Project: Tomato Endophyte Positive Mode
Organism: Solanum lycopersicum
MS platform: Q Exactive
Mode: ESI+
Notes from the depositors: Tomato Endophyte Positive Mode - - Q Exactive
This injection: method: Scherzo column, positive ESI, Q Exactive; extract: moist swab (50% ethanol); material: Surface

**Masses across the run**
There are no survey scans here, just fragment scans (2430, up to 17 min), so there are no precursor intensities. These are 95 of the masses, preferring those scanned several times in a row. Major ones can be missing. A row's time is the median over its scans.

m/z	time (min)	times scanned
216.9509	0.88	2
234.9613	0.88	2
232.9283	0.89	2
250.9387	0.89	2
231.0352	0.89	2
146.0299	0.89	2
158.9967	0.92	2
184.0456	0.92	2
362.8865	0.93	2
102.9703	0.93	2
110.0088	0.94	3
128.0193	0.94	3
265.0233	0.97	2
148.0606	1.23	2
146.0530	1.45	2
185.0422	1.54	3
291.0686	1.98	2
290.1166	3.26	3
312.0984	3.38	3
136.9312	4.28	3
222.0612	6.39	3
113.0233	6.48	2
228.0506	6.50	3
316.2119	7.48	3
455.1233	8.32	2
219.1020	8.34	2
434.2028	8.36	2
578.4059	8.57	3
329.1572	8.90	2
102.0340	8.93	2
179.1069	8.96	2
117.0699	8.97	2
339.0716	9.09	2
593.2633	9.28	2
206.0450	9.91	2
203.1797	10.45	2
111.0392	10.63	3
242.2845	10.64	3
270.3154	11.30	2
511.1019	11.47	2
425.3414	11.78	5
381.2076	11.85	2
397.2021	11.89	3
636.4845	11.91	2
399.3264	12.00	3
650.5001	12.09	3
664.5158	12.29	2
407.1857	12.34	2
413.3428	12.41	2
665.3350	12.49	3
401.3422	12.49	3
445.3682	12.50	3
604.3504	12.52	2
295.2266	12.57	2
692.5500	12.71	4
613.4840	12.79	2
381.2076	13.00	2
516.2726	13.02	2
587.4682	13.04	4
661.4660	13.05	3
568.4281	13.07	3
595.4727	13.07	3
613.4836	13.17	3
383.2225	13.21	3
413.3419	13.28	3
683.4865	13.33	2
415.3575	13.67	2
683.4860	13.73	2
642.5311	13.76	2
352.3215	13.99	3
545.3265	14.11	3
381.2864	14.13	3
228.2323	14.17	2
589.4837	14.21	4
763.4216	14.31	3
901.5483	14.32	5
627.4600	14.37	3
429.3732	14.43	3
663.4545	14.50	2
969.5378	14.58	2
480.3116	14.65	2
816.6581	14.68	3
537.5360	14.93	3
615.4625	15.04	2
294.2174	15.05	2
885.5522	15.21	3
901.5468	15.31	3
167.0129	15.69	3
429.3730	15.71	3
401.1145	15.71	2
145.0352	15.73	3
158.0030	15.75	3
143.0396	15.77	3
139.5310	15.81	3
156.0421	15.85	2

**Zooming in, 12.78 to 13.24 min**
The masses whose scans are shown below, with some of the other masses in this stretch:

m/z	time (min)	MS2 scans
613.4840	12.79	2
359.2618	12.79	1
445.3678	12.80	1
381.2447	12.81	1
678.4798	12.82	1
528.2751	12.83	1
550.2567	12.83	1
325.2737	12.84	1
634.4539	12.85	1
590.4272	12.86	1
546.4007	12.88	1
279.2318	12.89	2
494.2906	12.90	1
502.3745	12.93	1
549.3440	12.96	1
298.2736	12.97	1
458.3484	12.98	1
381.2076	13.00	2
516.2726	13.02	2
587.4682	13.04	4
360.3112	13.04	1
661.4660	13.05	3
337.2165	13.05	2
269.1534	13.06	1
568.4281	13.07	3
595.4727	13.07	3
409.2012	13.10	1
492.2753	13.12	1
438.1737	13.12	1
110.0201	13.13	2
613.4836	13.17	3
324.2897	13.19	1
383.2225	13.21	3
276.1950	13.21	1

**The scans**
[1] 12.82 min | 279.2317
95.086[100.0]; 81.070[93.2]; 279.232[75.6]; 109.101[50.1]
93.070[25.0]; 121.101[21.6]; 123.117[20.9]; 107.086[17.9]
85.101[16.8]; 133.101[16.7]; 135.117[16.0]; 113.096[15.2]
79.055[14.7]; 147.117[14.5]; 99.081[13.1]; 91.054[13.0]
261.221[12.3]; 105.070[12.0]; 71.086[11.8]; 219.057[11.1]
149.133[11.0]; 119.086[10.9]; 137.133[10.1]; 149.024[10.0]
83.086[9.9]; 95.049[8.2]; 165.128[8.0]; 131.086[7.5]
Composition C18H31O2+; not identified further. Estimated probability 1.00. Class: Fatty Acyls.
Assigned peaks:
- m/z 71.086 C5H11+
- m/z 79.055 C6H7+
- m/z 81.070 C6H9+ loss of C12H22O2
- m/z 83.086 C6H11+ loss of C12H20O2
- m/z 85.101 C6H13+ loss of C12H18O2
- m/z 91.054 C7H7+ loss of C11H24O2
- m/z 93.070 C7H9+ loss of C11H22O2
- m/z 95.049 C6H7O+ loss of C12H24O
- m/z 95.086 C7H11+ loss of C11H20O2
- m/z 99.081 C6H11O+ loss of C12H20O
- m/z 105.070 C8H9+ loss of C10H22O2
- m/z 107.086 C8H11+ loss of C10H20O2
- m/z 109.101 C8H13+ loss of C10H18O2
- m/z 113.096 C7H13O+ loss of C11H18O
- m/z 119.086 C9H11+ loss of C9H20O2
- m/z 121.101 C9H13+ loss of C9H18O2
- m/z 123.117 C9H15+ loss of C9H16O2
- m/z 131.086 C10H11+
- m/z 133.101 C10H13+ loss of C8H18O2
- m/z 135.117 C10H15+ loss of C8H16O2
- m/z 137.133 C10H17+ loss of C8H14O2
- m/z 147.117 C11H15+ loss of C7H16O2
- m/z 149.133 C11H17+ loss of C7H14O2
- m/z 165.128 C11H17O+ loss of C7H14O
- m/z 261.221 C18H29O+ loss of H2O
- m/z 279.232 C18H31O2+ (precursor)

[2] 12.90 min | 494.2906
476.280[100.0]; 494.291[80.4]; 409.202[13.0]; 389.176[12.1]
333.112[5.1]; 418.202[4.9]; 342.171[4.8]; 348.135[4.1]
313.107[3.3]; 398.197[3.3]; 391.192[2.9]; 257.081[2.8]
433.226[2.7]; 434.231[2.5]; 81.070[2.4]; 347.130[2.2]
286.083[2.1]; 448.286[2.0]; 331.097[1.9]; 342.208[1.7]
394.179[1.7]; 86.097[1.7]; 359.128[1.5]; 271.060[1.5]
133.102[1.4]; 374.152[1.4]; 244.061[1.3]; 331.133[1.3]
Tentative composition C30H40NO5+. Estimated probability 0.50.
Assigned peaks:
- m/z 342.171 C20H24NO4+ loss of C10H16O
- m/z 409.202 C25H29O5+ loss of C5H11N
- m/z 476.280 C30H38NO4+ loss of H2O
- m/z 494.291 C30H40NO5+ (precursor)

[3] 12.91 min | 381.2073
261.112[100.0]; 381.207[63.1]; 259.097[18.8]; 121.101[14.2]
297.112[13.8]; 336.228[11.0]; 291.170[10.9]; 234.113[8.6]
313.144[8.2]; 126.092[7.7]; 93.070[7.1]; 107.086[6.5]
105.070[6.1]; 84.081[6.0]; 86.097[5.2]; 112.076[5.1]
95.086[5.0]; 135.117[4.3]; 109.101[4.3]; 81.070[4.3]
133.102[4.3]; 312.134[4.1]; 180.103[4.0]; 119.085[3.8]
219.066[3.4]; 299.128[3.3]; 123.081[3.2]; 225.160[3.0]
By mass alone: 126.092 C7H12NO+, 121.101 C9H13+, 112.076 C6H10NO+, 107.086 C8H11+, 105.070 C8H9+, 93.070 C7H9+, 86.097 C5H12N+, 84.081 C5H10N+.

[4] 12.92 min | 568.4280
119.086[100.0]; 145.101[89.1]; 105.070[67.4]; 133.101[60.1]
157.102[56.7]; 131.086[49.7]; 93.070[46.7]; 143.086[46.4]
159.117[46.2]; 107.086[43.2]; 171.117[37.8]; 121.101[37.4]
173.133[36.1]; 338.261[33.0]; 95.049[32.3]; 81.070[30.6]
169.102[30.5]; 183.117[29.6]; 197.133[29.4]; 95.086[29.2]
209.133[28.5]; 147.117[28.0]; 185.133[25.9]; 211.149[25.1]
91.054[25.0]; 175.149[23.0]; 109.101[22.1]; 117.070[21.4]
By mass alone: 173.133 C13H17+, 171.117 C13H15+, 169.102 C13H13+, 159.117 C12H15+, 157.102 C12H13+, 147.117 C11H15+, 145.101 C11H13+, 143.086 C11H11+, 133.101 C10H13+, 131.086 C10H11+, 121.101 C9H13+, 119.086 C9H11+, 117.070 C9H9+, 109.101 C8H13+, 107.086 C8H11+, 105.070 C8H9+, 95.086 C7H11+, 95.049 C6H7O+, 93.070 C7H9+, 91.054 C7H7+, 81.070 C6H9+. Ranked ion formulas (unconfirmed): C36H59NO2P+, score 0.14.

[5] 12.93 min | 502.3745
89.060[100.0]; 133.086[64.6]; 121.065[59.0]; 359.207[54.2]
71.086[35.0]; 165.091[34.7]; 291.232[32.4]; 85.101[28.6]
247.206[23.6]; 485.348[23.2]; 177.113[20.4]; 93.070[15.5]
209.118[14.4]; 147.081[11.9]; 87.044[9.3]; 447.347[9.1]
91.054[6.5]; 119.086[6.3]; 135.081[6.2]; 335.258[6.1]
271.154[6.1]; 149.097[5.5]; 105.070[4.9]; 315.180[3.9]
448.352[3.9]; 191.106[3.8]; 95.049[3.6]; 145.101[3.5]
Ion C27H52NO7+, likely [M+NH4]+ of C27H48O7; structure open. Estimated probability 0.99. Class: Benzene and substituted derivatives.
Assigned peaks:
- m/z 71.086 C5H11+
- m/z 85.101 C6H13+
- m/z 87.044 C4H7O2+
- m/z 91.054 C7H7+
- m/z 93.070 C7H9+
- m/z 105.070 C8H9+
- m/z 119.086 C9H11+
- m/z 121.065 C8H9O+
- m/z 135.081 C9H11O+
- m/z 147.081 C10H11O+
- m/z 149.097 C10H13O+
- m/z 165.091 C10H13O2+
- m/z 209.118 C12H17O3+
- m/z 247.206 C17H27O+
- m/z 271.154 C14H23O5+
- m/z 359.207 C18H31O7+ loss of C9H21N
- m/z 485.348 C27H49O7+ loss of NH3
Ranked candidates for C27H48O7 [M+NH4]+:
- CCCCCCC(C)(C)c1ccc(OCCOCCOCCOCCOCCOCCO)cc1: 0.21
- CCCCCCCCCc1ccc(OCCOCCOCCOCCOCCOCCO)cc1: 0.14
- other: 0.65

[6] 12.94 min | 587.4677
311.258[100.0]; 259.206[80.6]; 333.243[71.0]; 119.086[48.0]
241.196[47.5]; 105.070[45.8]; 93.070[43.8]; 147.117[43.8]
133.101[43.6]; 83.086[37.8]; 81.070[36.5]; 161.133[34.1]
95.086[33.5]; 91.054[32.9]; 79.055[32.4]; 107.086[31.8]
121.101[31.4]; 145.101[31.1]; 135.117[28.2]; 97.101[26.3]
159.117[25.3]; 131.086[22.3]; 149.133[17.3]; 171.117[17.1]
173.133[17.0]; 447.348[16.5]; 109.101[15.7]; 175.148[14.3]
Tentative composition C37H63O5+. Estimated probability 0.56.
Assigned peaks:
- m/z 79.055 C6H7+
- m/z 81.070 C6H9+
- m/z 83.086 C6H11+
- m/z 91.054 C7H7+
- m/z 93.070 C7H9+
- m/z 95.086 C7H11+
- m/z 97.101 C7H13+
- m/z 105.070 C8H9+
- m/z 107.086 C8H11+
- m/z 109.101 C8H13+
- m/z 119.086 C9H11+
- m/z 121.101 C9H13+
- m/z 131.086 C10H11+
- m/z 133.101 C10H13+
- m/z 135.117 C10H15+
- m/z 145.101 C11H13+
- m/z 147.117 C11H15+
- m/z 149.133 C11H17+
- m/z 159.117 C12H15+
- m/z 161.133 C12H17+
- m/z 171.117 C13H15+
- m/z 173.133 C13H17+
- m/z 175.148 C13H19+
- m/z 241.196 C18H25+
- m/z 259.206 C18H27O+
- m/z 311.258 C19H35O3+
- m/z 333.243 C21H33O3+
- m/z 447.348 C28H47O4+ loss of C9H16O

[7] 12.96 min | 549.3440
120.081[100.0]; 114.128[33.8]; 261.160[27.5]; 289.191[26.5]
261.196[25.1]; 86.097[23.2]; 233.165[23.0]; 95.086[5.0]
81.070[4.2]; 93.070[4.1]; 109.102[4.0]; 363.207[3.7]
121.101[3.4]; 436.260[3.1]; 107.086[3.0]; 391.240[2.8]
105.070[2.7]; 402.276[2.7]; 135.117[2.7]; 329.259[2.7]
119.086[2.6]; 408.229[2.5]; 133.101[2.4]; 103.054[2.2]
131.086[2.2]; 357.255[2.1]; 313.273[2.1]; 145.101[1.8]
Ion C32H45N4O4+, likely [M+H]+ of C32H44N4O4; structure open. Estimated probability 0.79.
Assigned peaks:
- m/z 81.070 C6H9+
- m/z 86.097 C5H12N+
- m/z 93.070 C7H9+
- m/z 95.086 C7H11+
- m/z 109.102 C8H13+
- m/z 114.128 C7H16N+
- m/z 120.081 C8H10N+
- m/z 233.165 C14H21N2O+
- m/z 261.160 C15H21N2O2+
- m/z 261.196 C16H25N2O+
- m/z 289.191 C17H25N2O2+

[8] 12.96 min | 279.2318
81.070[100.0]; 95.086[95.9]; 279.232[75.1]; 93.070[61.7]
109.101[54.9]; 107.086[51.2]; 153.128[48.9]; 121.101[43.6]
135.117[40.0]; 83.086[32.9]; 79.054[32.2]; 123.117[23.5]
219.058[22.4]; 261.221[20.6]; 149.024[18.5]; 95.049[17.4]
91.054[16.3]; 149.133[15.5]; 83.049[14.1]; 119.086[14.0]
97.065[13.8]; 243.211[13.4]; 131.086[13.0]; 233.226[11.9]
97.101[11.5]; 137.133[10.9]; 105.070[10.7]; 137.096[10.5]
Composition C18H31O2+; not identified further. Estimated probability 1.00. Class: Fatty Acyls.
Assigned peaks:
- m/z 79.054 C6H7+
- m/z 81.070 C6H9+ loss of C12H22O2
- m/z 83.049 C5H7O+ loss of C13H24O
- m/z 83.086 C6H11+ loss of C12H20O2
- m/z 91.054 C7H7+ loss of C11H24O2
- m/z 93.070 C7H9+ loss of C11H22O2
- m/z 95.049 C6H7O+ loss of C12H24O
- m/z 95.086 C7H11+ loss of C11H20O2
- m/z 97.065 C6H9O+ loss of C12H22O
- m/z 97.101 C7H13+ loss of C11H18O2
- m/z 105.070 C8H9+ loss of C10H22O2
- m/z 107.086 C8H11+ loss of C10H20O2
- m/z 109.101 C8H13+ loss of C10H18O2
- m/z 119.086 C9H11+ loss of C9H20O2
- m/z 121.101 C9H13+ loss of C9H18O2
- m/z 123.117 C9H15+ loss of C9H16O2
- m/z 131.086 C10H11+
- m/z 135.117 C10H15+ loss of C8H16O2
- m/z 137.096 C9H13O+ loss of C9H18O
- m/z 137.133 C10H17+ loss of C8H14O2
- m/z 149.133 C11H17+ loss of C7H14O2
- m/z 153.128 C10H17O+ loss of C8H14O
- m/z 233.226 C17H29+ loss of CH2O2
- m/z 243.211 C18H27+ loss of 2 H2O
- m/z 261.221 C18H29O+ loss of H2O
- m/z 279.232 C18H31O2+ (precursor)

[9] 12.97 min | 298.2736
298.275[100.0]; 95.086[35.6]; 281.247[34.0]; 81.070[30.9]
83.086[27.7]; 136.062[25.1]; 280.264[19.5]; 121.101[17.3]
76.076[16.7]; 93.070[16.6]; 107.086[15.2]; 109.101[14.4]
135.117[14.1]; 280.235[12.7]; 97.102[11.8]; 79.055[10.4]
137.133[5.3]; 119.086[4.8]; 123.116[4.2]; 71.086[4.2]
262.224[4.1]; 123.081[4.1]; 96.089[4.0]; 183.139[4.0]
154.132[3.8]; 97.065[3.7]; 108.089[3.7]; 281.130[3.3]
A weak lead: NAE 16:1, C18H35NO2, [M+H]+. Estimated probability 0.91.
Assigned peaks:
- m/z 71.086 C5H11+
- m/z 76.076 C3H10NO+
- m/z 79.055 C6H7+
- m/z 81.070 C6H9+
- m/z 83.086 C6H11+
- m/z 93.070 C7H9+
- m/z 95.086 C7H11+
- m/z 97.065 C6H9O+
- m/z 97.102 C7H13+
- m/z 107.086 C8H11+
- m/z 109.101 C8H13+ loss of C10H23NO2
- m/z 119.086 C9H11+
- m/z 121.101 C9H13+
- m/z 123.081 C8H11O+
- m/z 123.116 C9H15+ loss of C9H21NO2
- m/z 135.117 C10H15+
- m/z 137.133 C10H17+ loss of C8H19NO2
- m/z 183.139 C11H19O2+ loss of C7H17N
- m/z 280.264 C18H34NO+ loss of H2O
- m/z 281.247 C18H33O2+ loss of NH3
- m/z 298.275 C18H36NO2+ (precursor)

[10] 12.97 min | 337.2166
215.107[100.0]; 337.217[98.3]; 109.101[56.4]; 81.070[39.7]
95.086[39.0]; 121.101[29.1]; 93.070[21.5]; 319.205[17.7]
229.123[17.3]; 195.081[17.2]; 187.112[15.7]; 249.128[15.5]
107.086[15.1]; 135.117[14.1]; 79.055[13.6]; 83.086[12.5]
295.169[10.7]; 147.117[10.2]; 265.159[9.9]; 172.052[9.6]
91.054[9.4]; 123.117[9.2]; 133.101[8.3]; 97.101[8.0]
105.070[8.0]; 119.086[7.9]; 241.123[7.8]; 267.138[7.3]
Composition C23H29O2+; not identified further. Estimated probability 0.98.
Assigned peaks:
- m/z 79.055 C6H7+
- m/z 81.070 C6H9+
- m/z 83.086 C6H11+
- m/z 91.054 C7H7+
- m/z 93.070 C7H9+
- m/z 95.086 C7H11+
- m/z 97.101 C7H13+
- m/z 105.070 C8H9+
- m/z 107.086 C8H11+
- m/z 109.101 C8H13+
- m/z 119.086 C9H11+
- m/z 121.101 C9H13+
- m/z 123.117 C9H15+
- m/z 133.101 C10H13+
- m/z 135.117 C10H15+
- m/z 147.117 C11H15+ loss of C12H14O2
- m/z 187.112 C13H15O+ loss of C10H14O
- m/z 195.081 C14H11O+ loss of C9H18O
- m/z 215.107 C14H15O2+ loss of C9H14
- m/z 229.123 C15H17O2+ loss of C8H12
- m/z 241.123 C16H17O2+ loss of C7H12
- m/z 249.128 C18H17O+ loss of C5H12O
- m/z 265.159 C19H21O+ loss of C4H8O
- m/z 267.138 C18H19O2+ loss of C5H10
- m/z 295.169 C20H23O2+ loss of C3H6
- m/z 319.205 C23H27O+ loss of H2O
- m/z 337.217 C23H29O2+ (precursor)

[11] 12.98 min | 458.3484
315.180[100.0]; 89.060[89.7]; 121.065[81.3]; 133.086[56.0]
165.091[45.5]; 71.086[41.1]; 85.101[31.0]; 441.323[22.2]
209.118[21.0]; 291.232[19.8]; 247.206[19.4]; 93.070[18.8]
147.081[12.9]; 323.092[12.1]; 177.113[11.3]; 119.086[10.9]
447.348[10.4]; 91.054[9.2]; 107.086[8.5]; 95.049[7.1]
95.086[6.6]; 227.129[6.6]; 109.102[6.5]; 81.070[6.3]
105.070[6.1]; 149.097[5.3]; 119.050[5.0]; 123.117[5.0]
Ion C25H48NO6+, likely [M+NH4]+ of C25H44O6; structure open. Estimated probability 0.98.
Assigned peaks:
- m/z 71.086 C5H11+
- m/z 81.070 C6H9+
- m/z 85.101 C6H13+
- m/z 91.054 C7H7+
- m/z 93.070 C7H9+
- m/z 95.049 C6H7O+
- m/z 95.086 C7H11+
- m/z 105.070 C8H9+
- m/z 107.086 C8H11+
- m/z 109.102 C8H13+
- m/z 119.050 C8H7O+
- m/z 119.086 C9H11+
- m/z 121.065 C8H9O+
- m/z 123.117 C9H15+
- m/z 147.081 C10H11O+
- m/z 149.097 C10H13O+
- m/z 165.091 C10H13O2+
- m/z 209.118 C12H17O3+
- m/z 227.129 C12H19O4+
- m/z 247.206 C17H27O+
- m/z 315.180 C16H27O6+ loss of C9H21N
- m/z 441.323 C25H45O6+ loss of NH3
Ranked candidates for C25H44O6 [M+NH4]+:
- CCCCCCC(C)(C)c1ccc(OCCOCCOCCOCCOCCO)cc1: 0.28
- CCCCCCCCCc1ccc(OCCOCCOCCOCCOCCO)cc1: 0.14
- other: 0.58

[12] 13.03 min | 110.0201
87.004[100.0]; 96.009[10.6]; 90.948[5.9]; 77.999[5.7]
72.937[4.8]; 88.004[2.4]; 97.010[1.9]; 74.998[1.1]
Reads as inorganic or metal-containing ion. Estimated probability 0.92.

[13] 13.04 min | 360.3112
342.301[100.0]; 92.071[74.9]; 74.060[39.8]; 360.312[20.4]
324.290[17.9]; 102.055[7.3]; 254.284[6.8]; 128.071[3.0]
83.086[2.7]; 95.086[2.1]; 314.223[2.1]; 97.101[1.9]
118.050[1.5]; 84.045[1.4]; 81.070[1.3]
Ion C20H42NO4+, likely [M+H]+ of C20H41NO4; structure open. Estimated probability 0.99.
Assigned peaks:
- m/z 74.060 C3H8NO+
- m/z 92.071 C3H10NO2+
- m/z 102.055 C4H8NO2+
- m/z 254.284 C17H36N+ loss of C3H6O4
- m/z 324.290 C20H38NO2+ loss of 2 H2O
- m/z 342.301 C20H40NO3+ loss of H2O
- m/z 360.312 C20H42NO4+ (precursor)

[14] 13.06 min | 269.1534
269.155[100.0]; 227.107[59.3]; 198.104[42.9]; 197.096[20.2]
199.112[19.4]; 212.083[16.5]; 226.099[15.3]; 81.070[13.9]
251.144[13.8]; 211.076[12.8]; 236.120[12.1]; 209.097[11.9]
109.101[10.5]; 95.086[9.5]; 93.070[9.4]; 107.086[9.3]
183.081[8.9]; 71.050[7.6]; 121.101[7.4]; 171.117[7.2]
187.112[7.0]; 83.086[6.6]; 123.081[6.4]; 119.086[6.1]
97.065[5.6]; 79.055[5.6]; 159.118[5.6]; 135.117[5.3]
Composition C18H21O2+; not identified further. Estimated probability 0.99.
Assigned peaks:
- m/z 71.050 C4H7O+ loss of C14H14O
- m/z 79.055 C6H7+ loss of C12H14O2
- m/z 81.070 C6H9+ loss of C12H12O2
- m/z 83.086 C6H11+ loss of C12H10O2
- m/z 93.070 C7H9+ loss of C11H12O2
- m/z 95.086 C7H11+ loss of C11H10O2
- m/z 97.065 C6H9O+ loss of C12H12O
- m/z 107.086 C8H11+ loss of C10H10O2
- m/z 109.101 C8H13+ loss of C10H8O2
- m/z 119.086 C9H11+ loss of C9H10O2
- m/z 121.101 C9H13+ loss of C9H8O2
- m/z 123.081 C8H11O+ loss of C10H10O
- m/z 135.117 C10H15+ loss of C8H6O2
- m/z 159.118 C12H15+ loss of C6H6O2
- m/z 171.117 C13H15+ loss of C5H6O2
- m/z 183.081 C13H11O+ loss of C5H10O
- m/z 187.112 C13H15O+ loss of C5H6O
- m/z 197.096 C14H13O+ loss of C4H8O
- m/z 198.104 C14H14O+•
- m/z 199.112 C14H15O+ loss of C4H6O
- m/z 209.097 C15H13O+ loss of C3H8O
- m/z 211.076 C14H11O2+ loss of C4H10
- m/z 212.083 C14H12O2+•
- m/z 226.099 C15H14O2+•
- m/z 227.107 C15H15O2+ loss of C3H6
- m/z 236.120 C17H16O+•
- m/z 251.144 C18H19O+ loss of H2O
- m/z 269.155 C18H21O2+ (precursor)

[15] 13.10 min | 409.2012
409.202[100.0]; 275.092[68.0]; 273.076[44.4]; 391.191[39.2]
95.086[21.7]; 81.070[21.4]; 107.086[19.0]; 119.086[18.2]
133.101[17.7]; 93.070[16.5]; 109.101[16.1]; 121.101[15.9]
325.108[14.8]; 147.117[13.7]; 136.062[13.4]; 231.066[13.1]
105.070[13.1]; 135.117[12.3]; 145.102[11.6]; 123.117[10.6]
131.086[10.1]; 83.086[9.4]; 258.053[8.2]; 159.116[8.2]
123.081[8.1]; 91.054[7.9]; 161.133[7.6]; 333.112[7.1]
Composition C25H29O5+; not identified further. Estimated probability 1.00.
Assigned peaks:
- m/z 81.070 C6H9+
- m/z 83.086 C6H11+
- m/z 91.054 C7H7+
- m/z 93.070 C7H9+
- m/z 95.086 C7H11+
- m/z 105.070 C8H9+
- m/z 107.086 C8H11+
- m/z 109.101 C8H13+
- m/z 119.086 C9H11+
- m/z 121.101 C9H13+
- m/z 123.081 C8H11O+
- m/z 123.117 C9H15+
- m/z 131.086 C10H11+
- m/z 133.101 C10H13+
- m/z 135.117 C10H15+
- m/z 145.102 C11H13+
- m/z 147.117 C11H15+
- m/z 159.116 C12H15+
- m/z 161.133 C12H17+
- m/z 231.066 C13H11O4+ loss of C12H18O
- m/z 258.053 C14H10O5+•
- m/z 273.076 C15H13O5+ loss of C10H16
- m/z 275.092 C15H15O5+ loss of C10H14
- m/z 325.108 C19H17O5+ loss of C6H12
- m/z 391.191 C25H27O4+ loss of H2O
- m/z 409.202 C25H29O5+ (precursor)

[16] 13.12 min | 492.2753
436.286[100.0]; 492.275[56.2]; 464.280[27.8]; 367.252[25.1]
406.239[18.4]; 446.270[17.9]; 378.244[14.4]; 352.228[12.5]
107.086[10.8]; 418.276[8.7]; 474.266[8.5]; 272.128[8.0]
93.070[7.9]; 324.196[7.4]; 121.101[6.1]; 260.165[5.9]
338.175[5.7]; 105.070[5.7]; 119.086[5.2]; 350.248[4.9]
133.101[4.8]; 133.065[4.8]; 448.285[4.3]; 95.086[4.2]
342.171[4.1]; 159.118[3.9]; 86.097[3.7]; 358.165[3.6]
Tentative composition C30H38NO5+. Estimated probability 0.54.
Assigned peaks:
- m/z 93.070 C7H9+
- m/z 95.086 C7H11+
- m/z 105.070 C8H9+
- m/z 107.086 C8H11+
- m/z 119.086 C9H11+
- m/z 121.101 C9H13+
- m/z 133.065 C9H9O+
- m/z 133.101 C10H13+
- m/z 260.165 C16H22NO2+
- m/z 272.128 C16H18NO3+
- m/z 324.196 C21H26NO2+ loss of C9H12O3
- m/z 338.175 C21H24NO3+ loss of C9H14O2
- m/z 342.171 C20H24NO4+ loss of C10H14O
- m/z 350.248 C24H32NO+ loss of C6H6O4
- m/z 352.228 C23H30NO2+ loss of C7H8O3
- m/z 367.252 C24H33NO2+•
- m/z 378.244 C25H32NO2+ loss of C5H6O3
- m/z 406.239 C26H32NO3+ loss of C4H6O2
- m/z 418.276 C28H36NO2+ loss of C2H2O3
- m/z 436.286 C28H38NO3+ loss of C2O2
- m/z 446.270 C29H36NO3+ loss of CH2O2
- m/z 448.285 C29H38NO3+ loss of CO2
- m/z 464.280 C29H38NO4+ loss of CO
- m/z 474.266 C30H36NO4+ loss of H2O
- m/z 492.275 C30H38NO5+ (precursor)

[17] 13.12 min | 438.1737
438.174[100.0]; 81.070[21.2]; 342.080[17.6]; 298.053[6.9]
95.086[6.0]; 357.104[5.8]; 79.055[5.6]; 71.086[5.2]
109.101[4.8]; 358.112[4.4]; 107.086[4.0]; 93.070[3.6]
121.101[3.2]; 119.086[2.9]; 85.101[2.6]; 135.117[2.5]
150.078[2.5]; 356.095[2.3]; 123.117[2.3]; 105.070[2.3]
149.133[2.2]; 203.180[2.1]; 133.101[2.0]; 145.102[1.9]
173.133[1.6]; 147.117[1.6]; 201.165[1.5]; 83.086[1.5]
Ranked ion formulas (unconfirmed): C25H28NO4S+, score 0.61; C19H29NNaO9+, score 0.27; C28H25ClN3+, score 0.10. If right, neutral C25H27NO4S, [M+H]+. Under C25H28NO4S+: fragments: 358.112 C19H20NO4S+, 356.095 C19H18NO4S+, 342.080 C18H16NO4S+, 298.053 C16H12NO3S+, 203.180 C15H23+, 201.165 C15H21+, 173.133 C13H17+, 149.133 C11H17+, 147.117 C11H15+, 145.102 C11H13+, 135.117 C10H15+, 133.101 C10H13+, 123.117 C9H15+, 121.101 C9H13+, 119.086 C9H11+, 109.101 C8H13+, 107.086 C8H11+, 105.070 C8H9+, 95.086 C7H11+, 93.070 C7H9+, 85.101 C6H13+, 83.086 C6H11+, 81.070 C6H9+, 79.055 C6H7+, 71.086 C5H11+.

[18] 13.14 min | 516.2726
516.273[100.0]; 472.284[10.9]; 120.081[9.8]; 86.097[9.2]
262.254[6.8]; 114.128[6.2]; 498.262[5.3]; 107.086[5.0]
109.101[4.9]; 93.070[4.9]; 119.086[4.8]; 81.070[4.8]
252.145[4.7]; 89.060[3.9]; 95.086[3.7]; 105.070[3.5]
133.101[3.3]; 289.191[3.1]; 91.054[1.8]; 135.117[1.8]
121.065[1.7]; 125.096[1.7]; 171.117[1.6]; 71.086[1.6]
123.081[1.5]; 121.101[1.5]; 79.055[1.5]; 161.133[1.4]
Tentative composition C27H43KNO6+. Estimated probability 0.53.
Assigned peaks:
- m/z 71.086 C5H11+
- m/z 79.055 C6H7+
- m/z 81.070 C6H9+
- m/z 86.097 C5H12N+
- m/z 91.054 C7H7+
- m/z 93.070 C7H9+
- m/z 95.086 C7H11+
- m/z 105.070 C8H9+
- m/z 107.086 C8H11+
- m/z 109.101 C8H13+
- m/z 114.128 C7H16N+
- m/z 119.086 C9H11+
- m/z 120.081 C8H10N+
- m/z 121.065 C8H9O+
- m/z 121.101 C9H13+
- m/z 123.081 C8H11O+
- m/z 125.096 C8H13O+
- m/z 133.101 C10H13+
- m/z 135.117 C10H15+
- m/z 161.133 C12H17+
- m/z 171.117 C13H15+
- m/z 252.145 C10H22NO6+
- m/z 262.254 C18H32N+
- m/z 472.284 C26H43KNO4+ loss of CO2
- m/z 498.262 C27H41KNO5+ loss of H2O
- m/z 516.273 C27H43KNO6+ (precursor)

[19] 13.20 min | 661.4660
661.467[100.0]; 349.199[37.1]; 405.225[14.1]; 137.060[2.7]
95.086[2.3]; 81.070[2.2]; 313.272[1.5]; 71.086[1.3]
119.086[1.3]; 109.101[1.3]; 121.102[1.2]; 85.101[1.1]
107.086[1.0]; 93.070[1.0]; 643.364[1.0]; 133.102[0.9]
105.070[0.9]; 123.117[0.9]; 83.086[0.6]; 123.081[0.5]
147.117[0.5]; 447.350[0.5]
Ion C37H66NaO8+, likely [M+Na]+ of C37H66O8; structure open. Estimated probability 0.98.
Assigned peaks:
- m/z 81.070 C6H9+
- m/z 95.086 C7H11+
- m/z 137.060 C8H9O2+
- m/z 349.199 C18H30NaO5+
- m/z 405.225 C21H34NaO6+
- m/z 661.467 C37H66NaO8+ (precursor)
Ranked candidates for C37H66O8 [M+Na]+:
- CCCCCC(O)C=CC1C(O)CC(O)C1CC=CCC(=O)OCC(O)COC(=O)CCCCCCCCCCCCC(C)C: 0.16
- CCCCCCCCCCCCCCCC(=O)OCC(O)COC(=O)CC=CCC1C(O)CC(O)C1C=CC(O)CCCCC: 0.09
- CCCCCC(O)C=CC1C(O)CC(O)C1CC=CCC(=O)OC(CO)COC(=O)CCCCCCCCCCCCC(C)C: 0.03
- CCCCCCCCCCCCCCCC(=O)OCC(CO)OC(=O)CC=CCC1C(O)CC(O)C1C=CC(O)CCCCC: 0.03
- other: 0.69

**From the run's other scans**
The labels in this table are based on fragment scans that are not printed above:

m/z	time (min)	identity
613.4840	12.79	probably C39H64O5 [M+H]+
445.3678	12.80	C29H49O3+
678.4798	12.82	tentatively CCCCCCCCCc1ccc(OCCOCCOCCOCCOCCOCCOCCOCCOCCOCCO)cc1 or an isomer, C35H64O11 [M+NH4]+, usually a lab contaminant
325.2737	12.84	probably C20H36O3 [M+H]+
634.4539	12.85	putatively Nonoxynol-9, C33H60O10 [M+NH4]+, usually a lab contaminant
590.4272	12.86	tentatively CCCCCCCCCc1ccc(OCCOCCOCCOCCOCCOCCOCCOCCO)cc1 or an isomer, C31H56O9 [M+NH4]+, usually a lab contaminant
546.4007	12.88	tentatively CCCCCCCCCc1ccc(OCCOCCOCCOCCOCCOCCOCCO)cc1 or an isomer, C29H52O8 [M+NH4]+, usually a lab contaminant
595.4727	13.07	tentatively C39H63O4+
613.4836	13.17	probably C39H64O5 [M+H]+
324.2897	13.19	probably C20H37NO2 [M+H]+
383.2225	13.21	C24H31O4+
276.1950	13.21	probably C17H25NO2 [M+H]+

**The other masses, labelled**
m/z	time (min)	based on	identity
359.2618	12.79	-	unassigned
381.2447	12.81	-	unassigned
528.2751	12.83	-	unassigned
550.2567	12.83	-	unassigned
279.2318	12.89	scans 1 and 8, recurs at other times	C18H31O2+ (perhaps background, or a peak's tail)
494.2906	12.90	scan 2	tentatively C30H40NO5+
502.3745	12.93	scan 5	probably C27H48O7 [M+NH4]+, in a PEG-type series, so probably a contaminant
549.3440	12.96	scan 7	probably C32H44N4O4 [M+H]+
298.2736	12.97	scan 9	tentatively NAE 16:1, C18H35NO2 [M+H]+
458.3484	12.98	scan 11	probably C25H44O6 [M+NH4]+, in a PEG-type series, so probably a contaminant
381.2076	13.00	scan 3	unassigned
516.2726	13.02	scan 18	tentatively C27H43KNO6+
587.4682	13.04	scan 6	tentatively C37H63O5+
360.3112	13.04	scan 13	probably C20H41NO4 [M+H]+
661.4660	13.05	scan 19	probably C37H66O8 [M+Na]+
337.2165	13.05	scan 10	C23H29O2+
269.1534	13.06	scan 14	C18H21O2+
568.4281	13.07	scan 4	unassigned
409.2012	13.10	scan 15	C25H29O5+
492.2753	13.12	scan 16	tentatively C30H38NO5+
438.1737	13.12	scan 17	unassigned
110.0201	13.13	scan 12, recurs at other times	probably an inorganic or metal-containing ion (perhaps background, or a peak's tail)